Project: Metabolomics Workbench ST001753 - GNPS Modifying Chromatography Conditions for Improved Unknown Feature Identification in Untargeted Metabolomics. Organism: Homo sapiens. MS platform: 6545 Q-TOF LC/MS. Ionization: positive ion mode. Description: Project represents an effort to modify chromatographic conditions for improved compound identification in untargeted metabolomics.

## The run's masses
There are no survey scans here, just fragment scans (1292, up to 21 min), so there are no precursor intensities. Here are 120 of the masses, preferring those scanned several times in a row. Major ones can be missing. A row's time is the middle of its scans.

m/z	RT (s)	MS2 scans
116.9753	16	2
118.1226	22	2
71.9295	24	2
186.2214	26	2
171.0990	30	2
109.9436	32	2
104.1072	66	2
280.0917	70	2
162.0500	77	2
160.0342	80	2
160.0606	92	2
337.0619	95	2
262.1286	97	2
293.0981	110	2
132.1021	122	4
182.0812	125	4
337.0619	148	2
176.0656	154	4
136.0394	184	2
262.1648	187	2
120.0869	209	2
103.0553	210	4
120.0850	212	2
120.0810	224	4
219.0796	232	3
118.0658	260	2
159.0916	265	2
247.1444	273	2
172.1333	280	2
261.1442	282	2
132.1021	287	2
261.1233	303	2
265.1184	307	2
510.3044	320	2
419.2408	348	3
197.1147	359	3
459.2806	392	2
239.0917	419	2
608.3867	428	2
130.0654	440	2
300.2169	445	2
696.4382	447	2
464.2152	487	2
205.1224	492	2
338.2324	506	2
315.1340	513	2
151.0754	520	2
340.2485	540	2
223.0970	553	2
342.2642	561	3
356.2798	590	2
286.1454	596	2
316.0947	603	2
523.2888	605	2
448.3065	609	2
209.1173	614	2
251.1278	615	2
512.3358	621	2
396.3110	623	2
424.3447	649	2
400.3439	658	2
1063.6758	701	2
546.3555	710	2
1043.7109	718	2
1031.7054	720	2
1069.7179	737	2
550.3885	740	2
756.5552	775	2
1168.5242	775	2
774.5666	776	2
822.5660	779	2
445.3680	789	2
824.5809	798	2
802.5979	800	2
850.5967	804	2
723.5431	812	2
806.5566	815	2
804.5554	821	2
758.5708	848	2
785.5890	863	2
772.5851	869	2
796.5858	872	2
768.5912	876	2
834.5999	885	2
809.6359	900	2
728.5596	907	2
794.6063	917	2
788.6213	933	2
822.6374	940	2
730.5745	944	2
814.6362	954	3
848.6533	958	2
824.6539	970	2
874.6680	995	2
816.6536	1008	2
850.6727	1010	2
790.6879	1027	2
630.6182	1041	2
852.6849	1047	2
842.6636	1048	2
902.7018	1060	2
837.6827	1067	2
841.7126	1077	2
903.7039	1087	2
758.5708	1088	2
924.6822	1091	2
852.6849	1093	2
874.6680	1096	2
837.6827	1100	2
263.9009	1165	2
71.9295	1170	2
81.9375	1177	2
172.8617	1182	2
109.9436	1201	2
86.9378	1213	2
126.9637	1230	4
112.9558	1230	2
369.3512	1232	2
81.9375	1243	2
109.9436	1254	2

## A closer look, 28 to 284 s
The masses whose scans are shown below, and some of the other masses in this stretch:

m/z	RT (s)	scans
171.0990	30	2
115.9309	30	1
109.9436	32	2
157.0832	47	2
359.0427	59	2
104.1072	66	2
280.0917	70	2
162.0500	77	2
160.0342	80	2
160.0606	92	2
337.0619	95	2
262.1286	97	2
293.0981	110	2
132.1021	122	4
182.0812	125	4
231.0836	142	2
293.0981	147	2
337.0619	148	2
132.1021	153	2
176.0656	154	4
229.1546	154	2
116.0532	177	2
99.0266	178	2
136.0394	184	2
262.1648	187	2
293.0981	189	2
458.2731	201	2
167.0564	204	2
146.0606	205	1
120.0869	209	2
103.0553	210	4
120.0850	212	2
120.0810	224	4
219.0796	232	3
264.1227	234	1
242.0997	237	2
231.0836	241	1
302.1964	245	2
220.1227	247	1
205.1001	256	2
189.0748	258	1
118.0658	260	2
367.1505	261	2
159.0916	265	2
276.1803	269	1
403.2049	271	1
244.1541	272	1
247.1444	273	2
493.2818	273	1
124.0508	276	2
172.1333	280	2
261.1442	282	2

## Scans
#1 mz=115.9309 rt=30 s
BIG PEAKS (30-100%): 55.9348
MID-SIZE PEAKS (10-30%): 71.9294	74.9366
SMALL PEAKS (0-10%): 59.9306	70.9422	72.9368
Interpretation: Likely inorganic or metal-containing ion.

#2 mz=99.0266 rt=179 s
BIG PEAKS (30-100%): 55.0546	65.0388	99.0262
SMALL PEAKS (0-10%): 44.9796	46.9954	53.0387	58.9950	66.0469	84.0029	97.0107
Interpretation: Ion formula C5H7S+; adduct and structure open.
Peaks:
  44.9796 = CHS+ (loss of C4H6)
  46.9954 = CH3S+ (loss of C4H4)
  55.0546 = C4H7+ (loss of CS)
  58.9950 = C2H3S+ (loss of C3H4)
  65.0388 = C5H5+ (loss of H2S)
  99.0262 = precursor

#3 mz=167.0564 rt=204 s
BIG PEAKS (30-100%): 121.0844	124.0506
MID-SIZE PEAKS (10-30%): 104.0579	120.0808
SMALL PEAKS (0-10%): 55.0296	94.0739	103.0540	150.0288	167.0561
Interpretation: Ion formula C6H7N4O2+; adduct and structure open. This scan alone may not settle the call. Much of the strong signal is not assigned to this ion.

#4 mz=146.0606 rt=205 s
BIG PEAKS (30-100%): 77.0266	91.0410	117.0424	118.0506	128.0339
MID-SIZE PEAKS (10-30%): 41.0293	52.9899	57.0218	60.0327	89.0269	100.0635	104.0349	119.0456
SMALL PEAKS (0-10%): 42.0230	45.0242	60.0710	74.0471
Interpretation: Unknown.

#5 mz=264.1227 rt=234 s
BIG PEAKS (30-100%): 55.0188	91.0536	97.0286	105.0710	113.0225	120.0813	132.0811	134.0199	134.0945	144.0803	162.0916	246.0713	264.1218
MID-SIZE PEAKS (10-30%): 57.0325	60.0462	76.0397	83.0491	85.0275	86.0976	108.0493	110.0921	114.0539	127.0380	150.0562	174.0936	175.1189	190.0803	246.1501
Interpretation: Tentative composition C14H18NO4+.
Peaks:
  57.0325 = C3H5O+
  76.0397 = C2H6NO2+
  83.0491 = C5H7O+
  85.0275 = C4H5O2+
  91.0536 = C7H7+
  97.0286 = C5H5O2+
  113.0225 = C5H5O3+
  114.0539 = C5H8NO2+
  120.0813 = C8H10N+
  127.0380 = C6H7O3+
  132.0811 = C9H10N+
  144.0803 = C10H10N+
  162.0916 = C10H12NO+
  264.1218 = precursor

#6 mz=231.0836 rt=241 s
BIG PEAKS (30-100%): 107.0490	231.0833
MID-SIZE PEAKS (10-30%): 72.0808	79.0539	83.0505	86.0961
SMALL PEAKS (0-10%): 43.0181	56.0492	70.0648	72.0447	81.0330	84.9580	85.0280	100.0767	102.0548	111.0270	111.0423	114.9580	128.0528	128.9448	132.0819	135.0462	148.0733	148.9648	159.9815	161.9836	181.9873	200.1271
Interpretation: By mass alone: 102.0548 C4H8NO2+, 79.0539 C6H7+, 72.0808 C4H10N+, 72.0447 C3H6NO+, 70.0648 C4H8N+, 56.0492 C3H6N+, 43.0181 C2H3O+.

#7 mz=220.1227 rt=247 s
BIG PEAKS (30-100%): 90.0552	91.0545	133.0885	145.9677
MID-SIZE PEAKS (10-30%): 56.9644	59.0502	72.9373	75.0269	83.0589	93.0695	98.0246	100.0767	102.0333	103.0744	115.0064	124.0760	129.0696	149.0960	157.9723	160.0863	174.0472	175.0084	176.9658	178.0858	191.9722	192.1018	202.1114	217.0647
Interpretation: Mass differences fit H2O to 202.1114.

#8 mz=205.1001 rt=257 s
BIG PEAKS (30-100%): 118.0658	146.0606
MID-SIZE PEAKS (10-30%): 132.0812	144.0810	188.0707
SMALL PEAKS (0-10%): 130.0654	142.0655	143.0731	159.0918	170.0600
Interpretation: Unassigned.

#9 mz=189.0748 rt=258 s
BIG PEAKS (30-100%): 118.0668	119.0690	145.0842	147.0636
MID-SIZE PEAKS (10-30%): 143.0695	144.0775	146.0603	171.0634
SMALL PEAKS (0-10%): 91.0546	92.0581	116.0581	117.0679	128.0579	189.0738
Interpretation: Likely siloxane background ion.

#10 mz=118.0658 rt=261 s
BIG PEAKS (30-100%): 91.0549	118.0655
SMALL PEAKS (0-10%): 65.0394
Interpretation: Ion formula C8H8N+; adduct and structure open.
Peaks:
  91.0549 = C7H7+ (loss of HCN)
  118.0655 = precursor

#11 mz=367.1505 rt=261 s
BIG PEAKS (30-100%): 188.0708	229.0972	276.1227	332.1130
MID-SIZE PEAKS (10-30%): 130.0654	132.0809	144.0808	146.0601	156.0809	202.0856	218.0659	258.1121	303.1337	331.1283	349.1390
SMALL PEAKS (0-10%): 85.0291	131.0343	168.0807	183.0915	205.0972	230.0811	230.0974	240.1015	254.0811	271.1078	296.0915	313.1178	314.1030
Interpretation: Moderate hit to 1-beta-D-Glucopyranosyl-L-tryptophan, NC(Cc1cn(C2OC(CO)C(O)C(O)C2O)c2ccccc12)C(=O)O; C17H22N2O7 as [M+H]+. The formula is firmer than the structure.
Peaks:
  85.0291 = C4H5O2+
  130.0654 = C9H8N+
  132.0809 = C9H10N+
  144.0808 = C10H10N+
  146.0601 = C9H8NO+
  156.0809 = C11H10N+
  168.0807 = C12H10N+
  183.0915 = C12H11N2+
  188.0708 = C11H10NO2+
  202.0856 = C12H12NO2+
  218.0659 = C8H12NO6+
  229.0972 = C13H13N2O2+
  230.0811 = C13H12NO3+
  240.1015 = C15H14NO2+
  258.1121 = C15H16NO3+
  276.1227 = C15H18NO4+ (loss of C2H5NO3)
  303.1337 = C16H19N2O4+ (loss of CH2O2 + H2O)
  314.1030 = C17H16NO5+ (loss of 2 H2O + NH3)
  332.1130 = C17H18NO6+ (loss of H2O + NH3)

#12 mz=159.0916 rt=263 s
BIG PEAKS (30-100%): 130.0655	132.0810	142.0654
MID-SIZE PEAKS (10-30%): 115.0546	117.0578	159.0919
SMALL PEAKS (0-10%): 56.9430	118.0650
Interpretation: Ion C10H11N2+, likely [M+H]+ of C10H10N2; structure open.
Peaks:
  115.0546 = C9H7+ (loss of CH4N2)
  117.0578 = C8H7N+•
  130.0655 = C9H8N+ (loss of CH3N)
  132.0810 = C9H10N+ (loss of HCN)
  142.0654 = C10H8N+ (loss of NH3)
  159.0919 = precursor

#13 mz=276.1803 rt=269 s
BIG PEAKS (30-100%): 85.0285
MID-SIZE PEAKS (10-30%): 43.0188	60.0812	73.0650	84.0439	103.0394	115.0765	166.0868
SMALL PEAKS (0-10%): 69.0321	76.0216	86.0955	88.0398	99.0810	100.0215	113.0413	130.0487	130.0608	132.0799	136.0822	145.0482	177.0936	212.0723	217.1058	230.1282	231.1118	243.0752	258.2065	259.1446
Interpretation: Fragments are those of a acylcarnitine. Mass fits CAR 6:0;O, C13H25NO5, as [M+H]+.
Peaks:
  60.0812 = C3H10N+
  73.0650 = C4H9O+
  84.0439 = C4H6NO+
  85.0285 = C4H5O2+
  86.0955 = C5H12N+
  88.0398 = C3H6NO2+
  99.0810 = C6H11O+
  103.0394 = C4H7O3+
  130.0487 = C5H8NO3+
  132.0799 = C9H10N+
  217.1058 = C10H17O5+ (loss of C3H9N)

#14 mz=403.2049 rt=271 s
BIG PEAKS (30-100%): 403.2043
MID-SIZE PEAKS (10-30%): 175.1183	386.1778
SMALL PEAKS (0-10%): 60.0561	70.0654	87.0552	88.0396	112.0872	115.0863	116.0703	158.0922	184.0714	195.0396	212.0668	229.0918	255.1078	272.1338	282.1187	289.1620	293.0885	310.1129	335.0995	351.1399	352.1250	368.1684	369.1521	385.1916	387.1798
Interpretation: [M+H]+ of C14H26N8O6; a weak lead is Asn-Asn-Arg, NC(=O)CC(N)C(=O)NC(CC(N)=O)C(=O)NC(CCCN=C(N)N)C(=O)O or something close to it. Class: Polypeptides.
Chance of each structure for C14H26N8O6 [M+H]+:
  Asn-Asn-Arg, NC(=O)CC(N)C(=O)NC(CC(N)=O)C(=O)NC(CCCN=C(N)N)C(=O)O 47%
  something else 53%
Peaks:
  70.0654 = C4H8N+
  87.0552 = C3H7N2O+
  88.0396 = C3H6NO2+
  112.0872 = C5H10N3+
  115.0863 = C5H11N2O+
  116.0703 = C5H10NO2+
  158.0922 = C6H12N3O2+
  175.1183 = C6H15N4O2+
  184.0714 = C7H10N3O3+
  195.0396 = C8H7N2O4+
  229.0918 = C8H13N4O4+
  255.1078 = C10H15N4O4+
  282.1187 = C11H16N5O4+
  289.1620 = C10H21N6O4+
  310.1129 = C12H16N5O5+
  368.1684 = C14H22N7O5+ (loss of H2O + NH3)
  385.1916 = C14H25N8O5+ (loss of H2O)
  386.1778 = C14H24N7O6+ (loss of NH3)
  403.2043 = precursor

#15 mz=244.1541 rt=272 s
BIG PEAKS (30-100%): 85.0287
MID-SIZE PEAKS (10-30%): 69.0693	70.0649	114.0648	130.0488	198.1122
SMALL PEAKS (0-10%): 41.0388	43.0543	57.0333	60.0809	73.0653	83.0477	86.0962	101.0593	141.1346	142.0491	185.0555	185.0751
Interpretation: Ion formula C12H22NO4+; adduct and structure open.
Peaks:
  41.0388 = C3H5+
  43.0543 = C3H7+
  60.0809 = C3H10N+
  69.0693 = C5H9+
  70.0649 = C4H8N+
  73.0653 = C4H9O+
  85.0287 = C4H5O2+
  86.0962 = C5H12N+
  101.0593 = C5H9O2+
  130.0488 = C5H8NO3+
  198.1122 = C10H16NO3+ (loss of C2H6O)

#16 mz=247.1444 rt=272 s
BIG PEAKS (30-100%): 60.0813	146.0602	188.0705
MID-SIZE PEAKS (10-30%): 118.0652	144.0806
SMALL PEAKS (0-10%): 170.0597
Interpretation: Level 2: Hypaphorine | C14H18N2O2 | [M+H]+ | C[N+](C)(C)C(Cc1c[nH]c2ccccc12)C(=O)[O-] A positional isomer or stereoisomer could give the same spectrum. Class: Carboxylic acids and derivatives.
Peaks:
  60.0813 = C3H10N+ protonated trimethylamine
  118.0652 = C8H8N+ from *c1c[nH]c2ccccc12
  144.0806 = C10H10N+
  146.0602 = C9H8NO+
  170.0597 = C11H8NO+
  188.0705 = C11H10NO2+ (loss of C3H9N)

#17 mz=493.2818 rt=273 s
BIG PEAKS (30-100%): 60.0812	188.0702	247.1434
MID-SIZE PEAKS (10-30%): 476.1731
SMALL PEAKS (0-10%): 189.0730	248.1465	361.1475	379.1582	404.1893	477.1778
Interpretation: Appears at about the same time as scan 16, and the two masses fit one molecule, C14H18N2O2, as [M+H]+ there and [2M+H]+ here. The ion is then C28H37N4O4+.
Peaks:
  60.0812 = C3H10N+
  188.0702 = C11H10NO2+
  247.1434 = C14H19N2O2+

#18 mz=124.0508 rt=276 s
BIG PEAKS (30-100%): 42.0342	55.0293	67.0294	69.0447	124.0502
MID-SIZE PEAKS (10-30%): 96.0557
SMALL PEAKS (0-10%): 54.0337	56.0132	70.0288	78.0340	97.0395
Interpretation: Ion C5H6N3O+, likely [M+H]+ of C5H5N3O; structure open.
Peaks:
  42.0342 = C2H4N+ (loss of C3H2N2O)
  54.0337 = C3H4N+ (loss of C2H2N2O)
  55.0293 = C2H3N2+ (loss of C3H3NO)
  67.0294 = C3H3N2+ (loss of C2H3NO)
  69.0447 = C3H5N2+ (loss of C2HNO)
  70.0288 = C3H4NO+ (loss of C2H2N2)
  96.0557 = C4H6N3+ (loss of CO)
  124.0502 = precursor

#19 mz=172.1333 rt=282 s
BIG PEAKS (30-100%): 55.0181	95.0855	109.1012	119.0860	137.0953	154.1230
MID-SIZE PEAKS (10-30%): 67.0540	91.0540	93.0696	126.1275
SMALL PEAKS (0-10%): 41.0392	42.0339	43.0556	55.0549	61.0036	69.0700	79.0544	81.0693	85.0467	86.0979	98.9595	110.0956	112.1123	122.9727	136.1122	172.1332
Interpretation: [M+H]+ of gabapentin (C9H17NO2); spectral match. NCC1(CC(=O)O)CCCCC1 A positional isomer or stereoisomer could give the same spectrum. Class: Organic acids and derivatives > Carboxylic acids and derivatives.
Peaks:
  41.0392 = C3H5+
  55.0181 = C3H3O+
  55.0549 = C4H7+
  67.0540 = C5H7+
  69.0700 = C5H9+
  79.0544 = C6H7+
  81.0693 = C6H9+ (loss of C3H9NO2)
  91.0540 = C7H7+
  93.0696 = C7H9+
  95.0855 = C7H11+ (loss of C2H7NO2)
  109.1012 = C8H13+ (loss of CH5NO2)
  110.0956 = C7H12N+ (loss of C2H6O2)
  112.1123 = C7H14N+ from *C1(CN)CCCCC1
  119.0860 = C9H11+ (loss of 2 H2O + NH3)
  126.1275 = C8H16N+ (loss of CH2O2)
  136.1122 = C9H14N+ (loss of 2 H2O)
  137.0953 = C9H13O+ (loss of H2O + NH3)
  154.1230 = C9H16NO+ (loss of H2O)
  172.1332 = precursor

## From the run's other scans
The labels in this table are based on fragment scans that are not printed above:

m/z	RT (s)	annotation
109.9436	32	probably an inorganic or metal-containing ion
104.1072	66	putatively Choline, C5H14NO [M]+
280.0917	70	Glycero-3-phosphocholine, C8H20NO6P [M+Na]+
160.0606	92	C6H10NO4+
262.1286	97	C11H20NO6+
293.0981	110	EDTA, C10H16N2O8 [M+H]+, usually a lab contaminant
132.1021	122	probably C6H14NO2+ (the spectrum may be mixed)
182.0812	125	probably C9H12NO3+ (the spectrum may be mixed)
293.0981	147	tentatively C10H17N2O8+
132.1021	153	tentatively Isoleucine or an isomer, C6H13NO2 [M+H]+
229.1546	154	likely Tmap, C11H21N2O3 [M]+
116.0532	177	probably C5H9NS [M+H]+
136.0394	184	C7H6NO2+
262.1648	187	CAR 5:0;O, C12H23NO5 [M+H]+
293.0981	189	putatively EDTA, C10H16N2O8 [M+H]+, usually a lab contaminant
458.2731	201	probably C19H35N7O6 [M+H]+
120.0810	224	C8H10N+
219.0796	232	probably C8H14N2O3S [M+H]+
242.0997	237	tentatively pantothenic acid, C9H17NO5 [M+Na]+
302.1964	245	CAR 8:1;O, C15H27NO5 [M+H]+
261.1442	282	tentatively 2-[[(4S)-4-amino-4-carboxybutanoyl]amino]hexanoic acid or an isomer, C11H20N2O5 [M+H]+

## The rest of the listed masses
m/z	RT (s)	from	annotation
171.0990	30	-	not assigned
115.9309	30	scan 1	probably an inorganic or metal-containing ion
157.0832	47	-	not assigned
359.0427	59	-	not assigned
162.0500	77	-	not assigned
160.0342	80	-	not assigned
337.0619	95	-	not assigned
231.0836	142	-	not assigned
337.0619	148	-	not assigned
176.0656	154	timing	probably [M+2Na-H]+ of the molecule that gives 132.1021 (tentatively Isoleucine or an isomer)
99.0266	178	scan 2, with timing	probably [M+H-NH3]+ of the molecule that gives 116.0532 (C5H9NS)
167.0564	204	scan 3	probably C6H7N4O2+ (the spectrum may be mixed)
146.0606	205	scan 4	not assigned
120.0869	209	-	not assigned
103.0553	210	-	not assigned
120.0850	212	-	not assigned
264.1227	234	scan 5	tentatively C14H18NO4+
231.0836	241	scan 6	not assigned
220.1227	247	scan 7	not assigned
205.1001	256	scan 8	not assigned
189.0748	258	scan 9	probably a siloxane background ion
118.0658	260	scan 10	C8H8N+
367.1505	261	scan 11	tentatively 1-beta-D-Glucopyranosyl-L-tryptophan or an isomer, C17H22N2O7 [M+H]+
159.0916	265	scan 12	probably C10H10N2 [M+H]+
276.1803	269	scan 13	CAR 6:0;O, C13H25NO5 [M+H]+
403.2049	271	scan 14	tentatively Asn-Asn-Arg or an isomer, C14H26N8O6 [M+H]+
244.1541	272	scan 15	C12H22NO4+
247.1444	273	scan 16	putatively Hypaphorine, C14H18N2O2 [M+H]+
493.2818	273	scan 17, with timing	probably [2M+H]+ of the molecule that gives 247.1444 (putatively Hypaphorine)
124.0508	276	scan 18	probably C5H5N3O [M+H]+
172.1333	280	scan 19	putatively gabapentin, C9H17NO2 [M+H]+

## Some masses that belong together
- At 153 s, 2 masses probably come from one molecule, tentatively Isoleucine or an isomer (C6H13NO2): 132.1021 [M+H]+ and 176.0656 [M+2Na-H]+.
- At 177 s, 2 masses probably come from one molecule, C5H9NS: 116.0532 [M+H]+ and 99.0266 [M+H-NH3]+.
- At 273 s, 2 masses probably come from one molecule, putatively Hypaphorine (C14H18N2O2): 247.1444 [M+H]+ and 493.2818 [2M+H]+.